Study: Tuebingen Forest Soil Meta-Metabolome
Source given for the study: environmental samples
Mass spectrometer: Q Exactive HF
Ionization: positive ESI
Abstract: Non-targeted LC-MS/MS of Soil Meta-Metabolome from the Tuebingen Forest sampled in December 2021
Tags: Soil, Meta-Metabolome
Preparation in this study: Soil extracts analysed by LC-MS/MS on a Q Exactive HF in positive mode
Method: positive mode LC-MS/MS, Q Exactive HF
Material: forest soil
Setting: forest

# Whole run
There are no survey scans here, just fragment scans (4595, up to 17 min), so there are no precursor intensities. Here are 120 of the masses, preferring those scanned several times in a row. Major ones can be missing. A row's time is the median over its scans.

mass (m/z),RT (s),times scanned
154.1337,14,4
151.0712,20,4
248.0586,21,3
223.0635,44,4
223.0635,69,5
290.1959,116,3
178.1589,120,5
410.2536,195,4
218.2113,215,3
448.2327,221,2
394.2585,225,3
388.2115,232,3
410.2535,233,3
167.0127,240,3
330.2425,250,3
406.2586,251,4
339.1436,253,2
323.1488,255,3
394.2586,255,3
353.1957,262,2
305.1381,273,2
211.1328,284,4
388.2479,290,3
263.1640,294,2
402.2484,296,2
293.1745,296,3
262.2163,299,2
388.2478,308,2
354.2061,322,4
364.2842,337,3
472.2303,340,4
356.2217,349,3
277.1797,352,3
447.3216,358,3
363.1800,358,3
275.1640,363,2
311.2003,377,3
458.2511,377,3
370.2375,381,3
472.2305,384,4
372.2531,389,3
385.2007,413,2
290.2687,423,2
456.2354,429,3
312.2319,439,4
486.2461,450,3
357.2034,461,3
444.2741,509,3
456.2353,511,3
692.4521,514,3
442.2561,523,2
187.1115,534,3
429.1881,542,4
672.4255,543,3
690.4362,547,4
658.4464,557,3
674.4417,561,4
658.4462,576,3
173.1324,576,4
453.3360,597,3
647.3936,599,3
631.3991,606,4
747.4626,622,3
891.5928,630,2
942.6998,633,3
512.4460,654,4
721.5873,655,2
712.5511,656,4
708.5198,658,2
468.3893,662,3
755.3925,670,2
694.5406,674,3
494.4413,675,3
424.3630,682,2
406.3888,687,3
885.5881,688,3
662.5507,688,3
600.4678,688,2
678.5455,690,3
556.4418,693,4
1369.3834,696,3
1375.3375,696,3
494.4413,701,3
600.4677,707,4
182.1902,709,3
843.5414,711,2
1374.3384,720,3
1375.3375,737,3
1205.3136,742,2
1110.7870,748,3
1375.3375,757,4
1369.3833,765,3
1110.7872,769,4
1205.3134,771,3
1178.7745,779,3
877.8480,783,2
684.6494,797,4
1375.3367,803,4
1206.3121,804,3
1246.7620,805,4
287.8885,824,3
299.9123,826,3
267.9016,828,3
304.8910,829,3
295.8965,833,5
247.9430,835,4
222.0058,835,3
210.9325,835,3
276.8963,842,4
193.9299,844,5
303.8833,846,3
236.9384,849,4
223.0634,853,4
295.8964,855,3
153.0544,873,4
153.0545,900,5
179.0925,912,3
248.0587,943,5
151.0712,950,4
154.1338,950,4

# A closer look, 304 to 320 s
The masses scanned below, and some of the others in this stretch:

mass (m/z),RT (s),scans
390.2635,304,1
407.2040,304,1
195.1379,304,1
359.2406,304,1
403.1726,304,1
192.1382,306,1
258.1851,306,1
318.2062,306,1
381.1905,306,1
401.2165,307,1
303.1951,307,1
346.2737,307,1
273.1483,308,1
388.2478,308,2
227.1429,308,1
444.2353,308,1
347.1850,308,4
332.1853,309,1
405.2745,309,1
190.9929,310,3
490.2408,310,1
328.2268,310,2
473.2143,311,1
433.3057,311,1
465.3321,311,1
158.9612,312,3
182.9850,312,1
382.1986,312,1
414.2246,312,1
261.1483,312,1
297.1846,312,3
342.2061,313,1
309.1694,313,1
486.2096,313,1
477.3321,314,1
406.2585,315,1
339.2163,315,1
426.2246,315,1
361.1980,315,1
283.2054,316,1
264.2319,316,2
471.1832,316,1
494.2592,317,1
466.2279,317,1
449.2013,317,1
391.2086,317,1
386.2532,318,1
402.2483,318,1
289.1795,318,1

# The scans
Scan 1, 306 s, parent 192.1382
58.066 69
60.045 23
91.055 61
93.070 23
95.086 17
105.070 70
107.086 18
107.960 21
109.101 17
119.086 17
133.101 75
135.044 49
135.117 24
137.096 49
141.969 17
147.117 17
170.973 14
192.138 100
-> C12H18NO+; most likely C12H17NO as [M+H]+. No structure assigned.
Annotated peaks:
  192.138 C12H18NO+ precursor
  137.096 C9H13O+ (C3H5N lost)
  119.086 C9H11+ (C3H7NO lost)
  109.101 C8H13+ (C4H5NO lost)
  107.086 C8H11+ (C4H7NO lost)
  105.070 C8H9+ (C4H9NO lost)
  95.086 C7H11+ (C5H7NO lost)
  93.070 C7H9+ (C5H9NO lost)
  91.055 C7H7+
  60.045 C2H6NO+
  58.066 C3H8N+

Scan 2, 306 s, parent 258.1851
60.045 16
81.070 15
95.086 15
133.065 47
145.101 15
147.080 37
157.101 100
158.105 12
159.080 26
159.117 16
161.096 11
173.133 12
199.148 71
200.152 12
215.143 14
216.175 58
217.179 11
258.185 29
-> Composition C17H24NO+; not identified further.
Annotated peaks:
  258.185 C17H24NO+ precursor
  216.175 C15H22N+ (C2H2O lost)
  215.143 C15H19O+ (C2H5N lost)
  199.148 C15H19+ (C2H5NO lost)
  161.096 C11H13O+ (C6H11N lost)
  159.080 C11H11O+ (C6H13N lost)
  157.101 C12H13+
  147.080 C10H11O+
  133.065 C9H9O+
  95.086 C7H11+
  81.070 C6H9+
  60.045 C2H6NO+

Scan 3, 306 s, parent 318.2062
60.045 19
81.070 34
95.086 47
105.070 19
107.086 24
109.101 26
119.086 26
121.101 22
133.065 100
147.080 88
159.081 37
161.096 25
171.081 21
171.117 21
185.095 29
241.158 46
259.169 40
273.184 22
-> Composition C19H28NO3+; not identified further.
Annotated peaks:
  273.184 C18H25O2+ (CH3NO lost)
  259.169 C17H23O2+ (C2H5NO lost)
  241.158 C17H21O+ (C2H7NO2 lost)
  185.095 C13H13O+
  171.081 C12H11O+
  161.096 C11H13O+
  159.081 C11H11O+
  147.080 C10H11O+
  133.065 C9H9O+
  119.086 C9H11+
  109.101 C8H13+
  107.086 C8H11+
  105.070 C8H9+
  95.086 C7H11+
  81.070 C6H9+

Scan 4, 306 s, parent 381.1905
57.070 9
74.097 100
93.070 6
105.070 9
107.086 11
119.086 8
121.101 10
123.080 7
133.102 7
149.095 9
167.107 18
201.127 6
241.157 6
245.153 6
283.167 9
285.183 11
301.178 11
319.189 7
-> C20H29O7+; most likely C20H28O7 as [M+H]+. No structure assigned. Much of the strong signal is not assigned to this ion.

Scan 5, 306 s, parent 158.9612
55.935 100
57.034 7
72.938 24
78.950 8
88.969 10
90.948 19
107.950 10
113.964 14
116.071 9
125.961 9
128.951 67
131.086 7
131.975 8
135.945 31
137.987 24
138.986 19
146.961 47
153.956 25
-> Likely inorganic or metal-containing ion.

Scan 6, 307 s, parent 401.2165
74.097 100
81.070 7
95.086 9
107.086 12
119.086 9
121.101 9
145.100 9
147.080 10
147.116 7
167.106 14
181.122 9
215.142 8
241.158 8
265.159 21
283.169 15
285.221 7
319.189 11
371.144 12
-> Ion formula probably C20H33O8+. Much of the strong signal is not assigned to this ion.

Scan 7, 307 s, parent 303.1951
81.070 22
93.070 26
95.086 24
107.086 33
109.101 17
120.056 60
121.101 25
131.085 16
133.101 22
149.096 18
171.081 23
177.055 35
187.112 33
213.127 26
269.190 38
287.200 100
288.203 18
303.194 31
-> Composition C19H27O3+; not identified further.
Annotated peaks:
  303.194 C19H27O3+ precursor
  213.127 C15H17O+ (C4H10O2 lost)
  187.112 C13H15O+
  177.055 C10H9O3+
  171.081 C12H11O+
  149.096 C10H13O+
  109.101 C8H13+
  107.086 C8H11+
  95.086 C7H11+
  93.070 C7H9+
  81.070 C6H9+

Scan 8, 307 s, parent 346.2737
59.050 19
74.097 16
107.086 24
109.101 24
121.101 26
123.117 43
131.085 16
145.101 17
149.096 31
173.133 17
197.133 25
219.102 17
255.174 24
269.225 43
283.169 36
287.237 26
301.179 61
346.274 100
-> Composition C22H36NO2+; not identified further. Likely class: Prenol lipids.
Annotated peaks:
  346.274 C22H36NO2+ precursor
  287.237 C20H31O+ (C2H5NO lost)
  149.096 C10H13O+
  123.117 C9H15+
  109.101 C8H13+
  107.086 C8H11+
  74.097 C4H12N+
  59.050 C3H7O+

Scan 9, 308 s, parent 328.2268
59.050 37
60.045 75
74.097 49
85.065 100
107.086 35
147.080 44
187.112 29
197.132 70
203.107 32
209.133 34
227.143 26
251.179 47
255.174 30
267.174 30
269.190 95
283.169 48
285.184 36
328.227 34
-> Ion formula probably C21H30NO2+. A better scan would help confirm this.
Annotated peaks:
  328.227 C21H30NO2+ precursor
  285.184 C19H25O2+ (C2H5N lost)
  283.169 C19H23O2+ (C2H7N lost)
  269.190 C19H25O+ (C2H5NO lost)
  267.174 C19H23O+ (C2H7NO lost)
  255.174 C18H23O+ (C3H7NO lost)
  251.179 C19H23+ (C2H7NO2 lost)
  227.143 C16H19O+
  209.133 C16H17+
  203.107 C13H15O2+
  197.132 C15H17+
  187.112 C13H15O+
  147.080 C10H11O+
  107.086 C8H11+
  85.065 C5H9O+
  74.097 C4H12N+
  60.045 C2H6NO+
  59.050 C3H7O+

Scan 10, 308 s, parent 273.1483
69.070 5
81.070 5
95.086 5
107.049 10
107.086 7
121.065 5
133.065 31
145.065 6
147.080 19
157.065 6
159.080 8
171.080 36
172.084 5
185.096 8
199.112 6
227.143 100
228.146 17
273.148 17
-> Composition C17H21O3+; not identified further.
Annotated peaks:
  273.148 C17H21O3+ precursor
  227.143 C16H19O+ (CH2O2 lost)
  199.112 C14H15O+ (C3H6O2 lost)
  185.096 C13H13O+ (C4H8O2 lost)
  171.080 C12H11O+
  159.080 C11H11O+
  157.065 C11H9O+
  147.080 C10H11O+
  145.065 C10H9O+
  133.065 C9H9O+
  121.065 C8H9O+
  107.086 C8H11+
  107.049 C7H7O+
  95.086 C7H11+
  81.070 C6H9+
  69.070 C5H9+

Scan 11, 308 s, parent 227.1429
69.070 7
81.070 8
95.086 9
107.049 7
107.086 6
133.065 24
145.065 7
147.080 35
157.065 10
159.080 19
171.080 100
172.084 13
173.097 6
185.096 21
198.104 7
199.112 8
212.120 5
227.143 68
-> Composition C16H19O+; not identified further.
Annotated peaks:
  227.143 C16H19O+ precursor
  199.112 C14H15O+ (C2H4 lost)
  185.096 C13H13O+ (C3H6 lost)
  173.097 C12H13O+ (C4H6 lost)
  171.080 C12H11O+ (C4H8 lost)
  159.080 C11H11O+ (C5H8 lost)
  157.065 C11H9O+ (C5H10 lost)
  147.080 C10H11O+ (C6H8 lost)
  145.065 C10H9O+ (C6H10 lost)
  133.065 C9H9O+ (C7H10 lost)
  107.086 C8H11+
  107.049 C7H7O+
  95.086 C7H11+
  81.070 C6H9+
  69.070 C5H9+

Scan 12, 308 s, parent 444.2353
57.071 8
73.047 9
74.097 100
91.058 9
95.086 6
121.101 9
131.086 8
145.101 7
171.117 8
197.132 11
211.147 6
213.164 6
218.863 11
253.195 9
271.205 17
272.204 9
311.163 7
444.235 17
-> Composition C23H35NNaO6+; not identified further. This ion alone may not settle the call.
Annotated peaks:
  444.235 C23H35NNaO6+ precursor
  311.163 C18H24NaO3+
  253.195 C19H25+
  213.164 C16H21+
  211.147 C16H19+
  197.132 C15H17+
  95.086 C7H11+
  74.097 C4H12N+
  57.071 C4H9+

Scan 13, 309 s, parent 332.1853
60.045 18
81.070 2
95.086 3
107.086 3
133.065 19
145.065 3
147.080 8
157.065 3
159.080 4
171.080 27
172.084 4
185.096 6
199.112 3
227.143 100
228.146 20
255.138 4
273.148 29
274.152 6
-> Composition C19H26NO4+; not identified further.
Annotated peaks:
  273.148 C17H21O3+ (C2H5NO lost)
  227.143 C16H19O+
  185.096 C13H13O+
  171.080 C12H11O+
  147.080 C10H11O+
  133.065 C9H9O+

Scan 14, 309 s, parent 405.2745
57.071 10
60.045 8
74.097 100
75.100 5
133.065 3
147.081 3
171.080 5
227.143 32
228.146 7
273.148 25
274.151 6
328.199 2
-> Ion formula probably C23H37N2O4+. This ion alone may not settle the call.
Annotated peaks:
  273.148 C17H21O3+
  227.143 C16H19O+
  171.080 C12H11O+
  74.097 C4H12N+
  60.045 C2H6NO+
  57.071 C4H9+

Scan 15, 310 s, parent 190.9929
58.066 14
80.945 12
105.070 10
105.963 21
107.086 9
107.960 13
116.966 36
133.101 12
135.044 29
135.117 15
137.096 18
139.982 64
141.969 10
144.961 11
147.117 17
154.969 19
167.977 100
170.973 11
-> Likely inorganic or metal-containing ion.

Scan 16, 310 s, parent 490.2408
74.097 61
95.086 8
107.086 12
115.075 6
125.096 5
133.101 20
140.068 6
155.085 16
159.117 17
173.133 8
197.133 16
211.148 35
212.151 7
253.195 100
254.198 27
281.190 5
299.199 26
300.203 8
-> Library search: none. Formula: undetermined. By mass alone: 155.085 C12H11+, 115.075 C6H11O2+, 107.086 C8H11+, 95.086 C7H11+.

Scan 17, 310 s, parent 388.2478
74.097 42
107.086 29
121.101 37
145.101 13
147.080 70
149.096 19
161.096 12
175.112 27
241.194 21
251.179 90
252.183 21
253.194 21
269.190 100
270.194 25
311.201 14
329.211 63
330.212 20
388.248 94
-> Ion formula probably C23H34NO4+.
Annotated peaks:
  388.248 C23H34NO4+ precursor
  329.211 C21H29O3+ (C2H5NO lost)
  311.201 C21H27O2+ (C2H7NO2 lost)
  269.190 C19H25O+
  253.194 C19H25+
  251.179 C19H23+
  241.194 C18H25+
  175.112 C12H15O+
  161.096 C11H13O+
  149.096 C10H13O+
  147.080 C10H11O+
  107.086 C8H11+
  74.097 C4H12N+

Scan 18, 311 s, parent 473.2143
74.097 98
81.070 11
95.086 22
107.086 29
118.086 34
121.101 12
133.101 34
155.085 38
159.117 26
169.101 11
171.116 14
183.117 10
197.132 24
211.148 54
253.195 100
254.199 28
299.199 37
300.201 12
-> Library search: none. Formula: undetermined. By mass alone: 118.086 C5H12NO2+, 107.086 C8H11+, 95.086 C7H11+, 81.070 C6H9+.

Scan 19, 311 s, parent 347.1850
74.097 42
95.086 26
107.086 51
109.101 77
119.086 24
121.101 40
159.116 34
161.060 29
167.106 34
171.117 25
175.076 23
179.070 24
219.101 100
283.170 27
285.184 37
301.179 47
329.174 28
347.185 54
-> C20H27O5+; most likely C20H26O5 as [M+H]+. No structure assigned.
Chance of each structure for C20H26O5 [M+H]+:
  0.19 CC1(C(=O)O)CCCC2(C)C3=C(C=C(O)C(=CC(=O)O)CC3)CCC12
  0.16 CC1(C(=O)O)CCCC2(C)C1CCC1(C)C3=C(CCC12)C(=O)OC3=O
  0.65 other
Annotated peaks:
  347.185 C20H27O5+ precursor
  283.170 C19H23O2+ (CH2O2 + H2O lost)
  219.101 C13H15O3+
  179.070 C10H11O3+
  175.076 C11H11O2+
  167.106 C10H15O2+
  161.060 C10H9O2+
  119.086 C9H11+
  109.101 C8H13+
  107.086 C8H11+
  95.086 C7H11+

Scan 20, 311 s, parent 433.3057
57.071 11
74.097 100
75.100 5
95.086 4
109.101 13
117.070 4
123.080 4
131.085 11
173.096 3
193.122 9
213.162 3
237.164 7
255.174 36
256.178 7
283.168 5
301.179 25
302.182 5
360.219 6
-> C25H41N2O4+; most likely C25H37NO4 as [M+NH4]+. No structure assigned.
Annotated peaks:
  301.179 C19H25O3+
  255.174 C18H23O+
  237.164 C18H21+
  193.122 C12H17O2+
  117.070 C9H9+
  109.101 C8H13+
  95.086 C7H11+
  74.097 C4H12N+
  57.071 C4H9+

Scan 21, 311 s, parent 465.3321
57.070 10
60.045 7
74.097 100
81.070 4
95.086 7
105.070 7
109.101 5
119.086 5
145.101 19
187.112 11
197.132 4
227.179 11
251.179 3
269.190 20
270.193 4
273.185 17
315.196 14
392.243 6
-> Ion formula probably C26H45N2O5+. This ion alone may not settle the call.
Annotated peaks:
  392.243 C22H34NO5+ (C4H11N lost)
  273.185 C18H25O2+
  227.179 C17H23+
  187.112 C13H15O+
  119.086 C9H11+
  109.101 C8H13+
  105.070 C8H9+
  95.086 C7H11+
  74.097 C4H12N+
  60.045 C2H6NO+
  57.070 C4H9+

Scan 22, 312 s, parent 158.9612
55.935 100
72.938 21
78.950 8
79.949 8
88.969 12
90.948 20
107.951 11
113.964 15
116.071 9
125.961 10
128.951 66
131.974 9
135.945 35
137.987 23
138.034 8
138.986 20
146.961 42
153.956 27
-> Likely inorganic or metal-containing ion.

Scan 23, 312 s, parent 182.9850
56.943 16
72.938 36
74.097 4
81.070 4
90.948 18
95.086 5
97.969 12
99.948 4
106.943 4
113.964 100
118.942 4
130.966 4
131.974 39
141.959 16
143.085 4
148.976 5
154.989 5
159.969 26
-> Likely inorganic or metal-containing ion.

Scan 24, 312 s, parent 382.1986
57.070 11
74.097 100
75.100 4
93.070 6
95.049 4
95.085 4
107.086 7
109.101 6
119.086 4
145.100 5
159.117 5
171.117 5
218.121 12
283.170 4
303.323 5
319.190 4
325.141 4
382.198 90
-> Composition C21H29NNaO4+; not identified further. This ion alone may not settle the call.
Annotated peaks:
  382.198 C21H29NNaO4+ precursor
  325.141 C18H22NaO4+ (C3H7N lost)
  319.190 C19H27O4+ (C2H2NNa lost)
  283.170 C19H23O2+ (C2H6NNaO2 lost)
  109.101 C8H13+
  107.086 C8H11+
  93.070 C7H9+
  74.097 C4H12N+
  57.070 C4H9+

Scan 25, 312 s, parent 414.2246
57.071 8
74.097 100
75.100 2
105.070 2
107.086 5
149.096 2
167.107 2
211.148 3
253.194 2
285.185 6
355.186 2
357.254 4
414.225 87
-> Composition C22H33NNaO5+; not identified further. This ion alone may not settle the call.
Annotated peaks:
  414.225 C22H33NNaO5+ precursor
  285.185 C19H25O2+
  107.086 C8H11+
  74.097 C4H12N+
  57.071 C4H9+

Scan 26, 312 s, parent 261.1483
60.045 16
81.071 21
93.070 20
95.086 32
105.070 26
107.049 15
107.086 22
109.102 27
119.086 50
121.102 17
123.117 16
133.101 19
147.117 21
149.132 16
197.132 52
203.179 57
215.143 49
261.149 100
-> C16H21O3+; most likely C16H20O3 as [M+H]+. No structure assigned.
Annotated peaks:
  261.149 C16H21O3+ precursor
  215.143 C15H19O+ (CH2O2 lost)
  197.132 C15H17+ (CH2O2 + H2O lost)
  149.132 C11H17+
  123.117 C9H15+
  119.086 C9H11+
  109.102 C8H13+
  107.086 C8H11+
  107.049 C7H7O+
  105.070 C8H9+
  95.086 C7H11+
  93.070 C7H9+
  81.071 C6H9+

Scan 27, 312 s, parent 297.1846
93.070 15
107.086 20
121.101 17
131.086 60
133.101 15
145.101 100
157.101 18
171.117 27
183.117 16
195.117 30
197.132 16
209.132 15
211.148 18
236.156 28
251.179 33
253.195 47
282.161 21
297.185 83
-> Composition C20H25O2+; not identified further.
Annotated peaks:
  297.185 C20H25O2+ precursor
  282.161 C19H22O2+•
  253.195 C19H25+ (CO2 lost)
  251.179 C19H23+ (CH2O2 lost)
  236.156 C18H20+•
  211.148 C16H19+ (C4H6O2 lost)
  209.132 C16H17+ (C4H8O2 lost)
  197.132 C15H17+
  195.117 C15H15+
  183.117 C14H15+
  157.101 C12H13+
  107.086 C8H11+
  93.070 C7H9+

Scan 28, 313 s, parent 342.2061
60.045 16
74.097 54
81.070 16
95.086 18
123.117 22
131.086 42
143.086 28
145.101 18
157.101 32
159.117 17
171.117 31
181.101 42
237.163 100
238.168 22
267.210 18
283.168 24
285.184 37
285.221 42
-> Ion formula probably C21H28NO3+.
Annotated peaks:
  285.184 C19H25O2+ (C2H3NO lost)
  283.168 C19H23O2+ (C2H5NO lost)
  267.210 C20H27+ (CHNO3 lost)
  237.163 C18H21+
  181.101 C14H13+
  157.101 C12H13+
  143.086 C11H11+
  123.117 C9H15+
  95.086 C7H11+
  81.070 C6H9+
  74.097 C4H12N+
  60.045 C2H6NO+

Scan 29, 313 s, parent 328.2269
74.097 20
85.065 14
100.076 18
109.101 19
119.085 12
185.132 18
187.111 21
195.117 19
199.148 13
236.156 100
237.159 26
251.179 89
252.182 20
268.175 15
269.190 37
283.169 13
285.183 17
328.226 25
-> Ion formula probably C21H30NO2+. A better scan would help confirm this.
Annotated peaks:
  328.226 C21H30NO2+ precursor
  283.169 C19H23O2+ (C2H7N lost)
  269.190 C19H25O+ (C2H5NO lost)
  251.179 C19H23+ (C2H7NO2 lost)
  236.156 C18H20+•
  199.148 C15H19+
  195.117 C15H15+
  187.111 C13H15O+
  185.132 C14H17+
  119.085 C9H11+
  109.101 C8H13+
  100.076 C5H10NO+
  85.065 C5H9O+
  74.097 C4H12N+

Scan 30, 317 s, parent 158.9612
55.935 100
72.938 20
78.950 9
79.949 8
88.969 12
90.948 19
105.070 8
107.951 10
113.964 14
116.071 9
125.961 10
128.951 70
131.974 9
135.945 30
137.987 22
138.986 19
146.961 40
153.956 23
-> Likely inorganic or metal-containing ion.

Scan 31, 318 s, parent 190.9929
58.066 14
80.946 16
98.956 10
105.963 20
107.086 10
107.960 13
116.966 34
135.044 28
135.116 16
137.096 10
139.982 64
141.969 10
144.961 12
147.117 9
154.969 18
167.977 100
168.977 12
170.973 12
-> Likely inorganic or metal-containing ion.

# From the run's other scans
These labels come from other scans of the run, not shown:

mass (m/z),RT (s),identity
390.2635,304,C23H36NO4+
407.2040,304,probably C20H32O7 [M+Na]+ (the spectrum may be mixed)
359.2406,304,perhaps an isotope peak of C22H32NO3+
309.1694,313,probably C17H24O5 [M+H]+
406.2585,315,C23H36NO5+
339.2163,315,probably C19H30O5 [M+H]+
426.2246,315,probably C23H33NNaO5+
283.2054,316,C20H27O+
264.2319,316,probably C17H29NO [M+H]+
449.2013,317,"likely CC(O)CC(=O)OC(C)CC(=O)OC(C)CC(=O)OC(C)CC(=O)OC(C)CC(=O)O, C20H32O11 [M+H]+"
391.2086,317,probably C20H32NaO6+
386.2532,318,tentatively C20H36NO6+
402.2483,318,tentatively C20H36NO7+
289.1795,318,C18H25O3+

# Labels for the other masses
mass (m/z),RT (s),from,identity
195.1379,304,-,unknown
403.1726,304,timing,probably [M+Na]+ of the molecule that gives 381.1905 (C20H28O7)
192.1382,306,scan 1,probably C12H17NO [M+H]+
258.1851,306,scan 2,C17H24NO+
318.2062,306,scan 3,C19H28NO3+
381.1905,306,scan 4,probably C20H28O7 [M+H]+ (the spectrum may be mixed)
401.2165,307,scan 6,tentatively C20H33O8+ (the spectrum may be mixed)
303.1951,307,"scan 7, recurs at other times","C19H27O3+ (perhaps background, or a peak's tail)"
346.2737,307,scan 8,C22H36NO2+
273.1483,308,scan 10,C17H21O3+
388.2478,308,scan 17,tentatively C23H34NO4+
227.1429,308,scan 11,C16H19O+
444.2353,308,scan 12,probably C23H35NNaO6+
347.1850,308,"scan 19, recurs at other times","probably C20H26O5 [M+H]+ (perhaps background, or a peak's tail)"
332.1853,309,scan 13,C19H26NO4+
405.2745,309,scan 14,tentatively C23H37N2O4+
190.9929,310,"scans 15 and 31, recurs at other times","probably an inorganic or metal-containing ion (perhaps background, or a peak's tail)"
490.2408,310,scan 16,unknown
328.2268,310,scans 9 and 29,tentatively C21H30NO2+
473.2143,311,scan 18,unknown
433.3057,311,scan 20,probably C25H37NO4 [M+NH4]+
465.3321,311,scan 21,tentatively C26H45N2O5+
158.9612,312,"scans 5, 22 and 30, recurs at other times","probably an inorganic or metal-containing ion (perhaps background, or a peak's tail)"
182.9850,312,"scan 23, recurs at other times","probably an inorganic or metal-containing ion (perhaps background, or a peak's tail)"
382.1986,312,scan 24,probably C21H29NNaO4+
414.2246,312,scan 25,probably C22H33NNaO5+
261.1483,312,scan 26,probably C16H20O3 [M+H]+
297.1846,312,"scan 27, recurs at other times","C20H25O2+ (perhaps background, or a peak's tail)"
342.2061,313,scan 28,tentatively C21H28NO3+
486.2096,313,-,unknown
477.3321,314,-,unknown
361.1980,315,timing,probably [M+Na]+ of the molecule that gives 339.2163 (C19H30O5)
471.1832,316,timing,probably [M+Na]+ of the molecule that gives 449.2013 (C20H32O11)
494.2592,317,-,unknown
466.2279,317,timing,probably [M+NH4]+ of the molecule that gives 449.2013 (C20H32O11)

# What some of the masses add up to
- At 306 s, 2 masses probably come from one molecule, C20H28O7: 381.1905 [M+H]+ and 403.1726 [M+Na]+.
- At 315 s, 2 masses probably come from one molecule, C19H30O5: 339.2163 [M+H]+ and 361.1980 [M+Na]+.
- At 317 s, 3 masses probably come from one molecule, likely CC(O)CC(=O)OC(C)CC(=O)OC(C)CC(=O)OC(C)CC(=O)OC(C)CC(=O)O (C20H32O11): 449.2013 [M+H]+, 471.1832 [M+Na]+ and 466.2279 [M+NH4]+.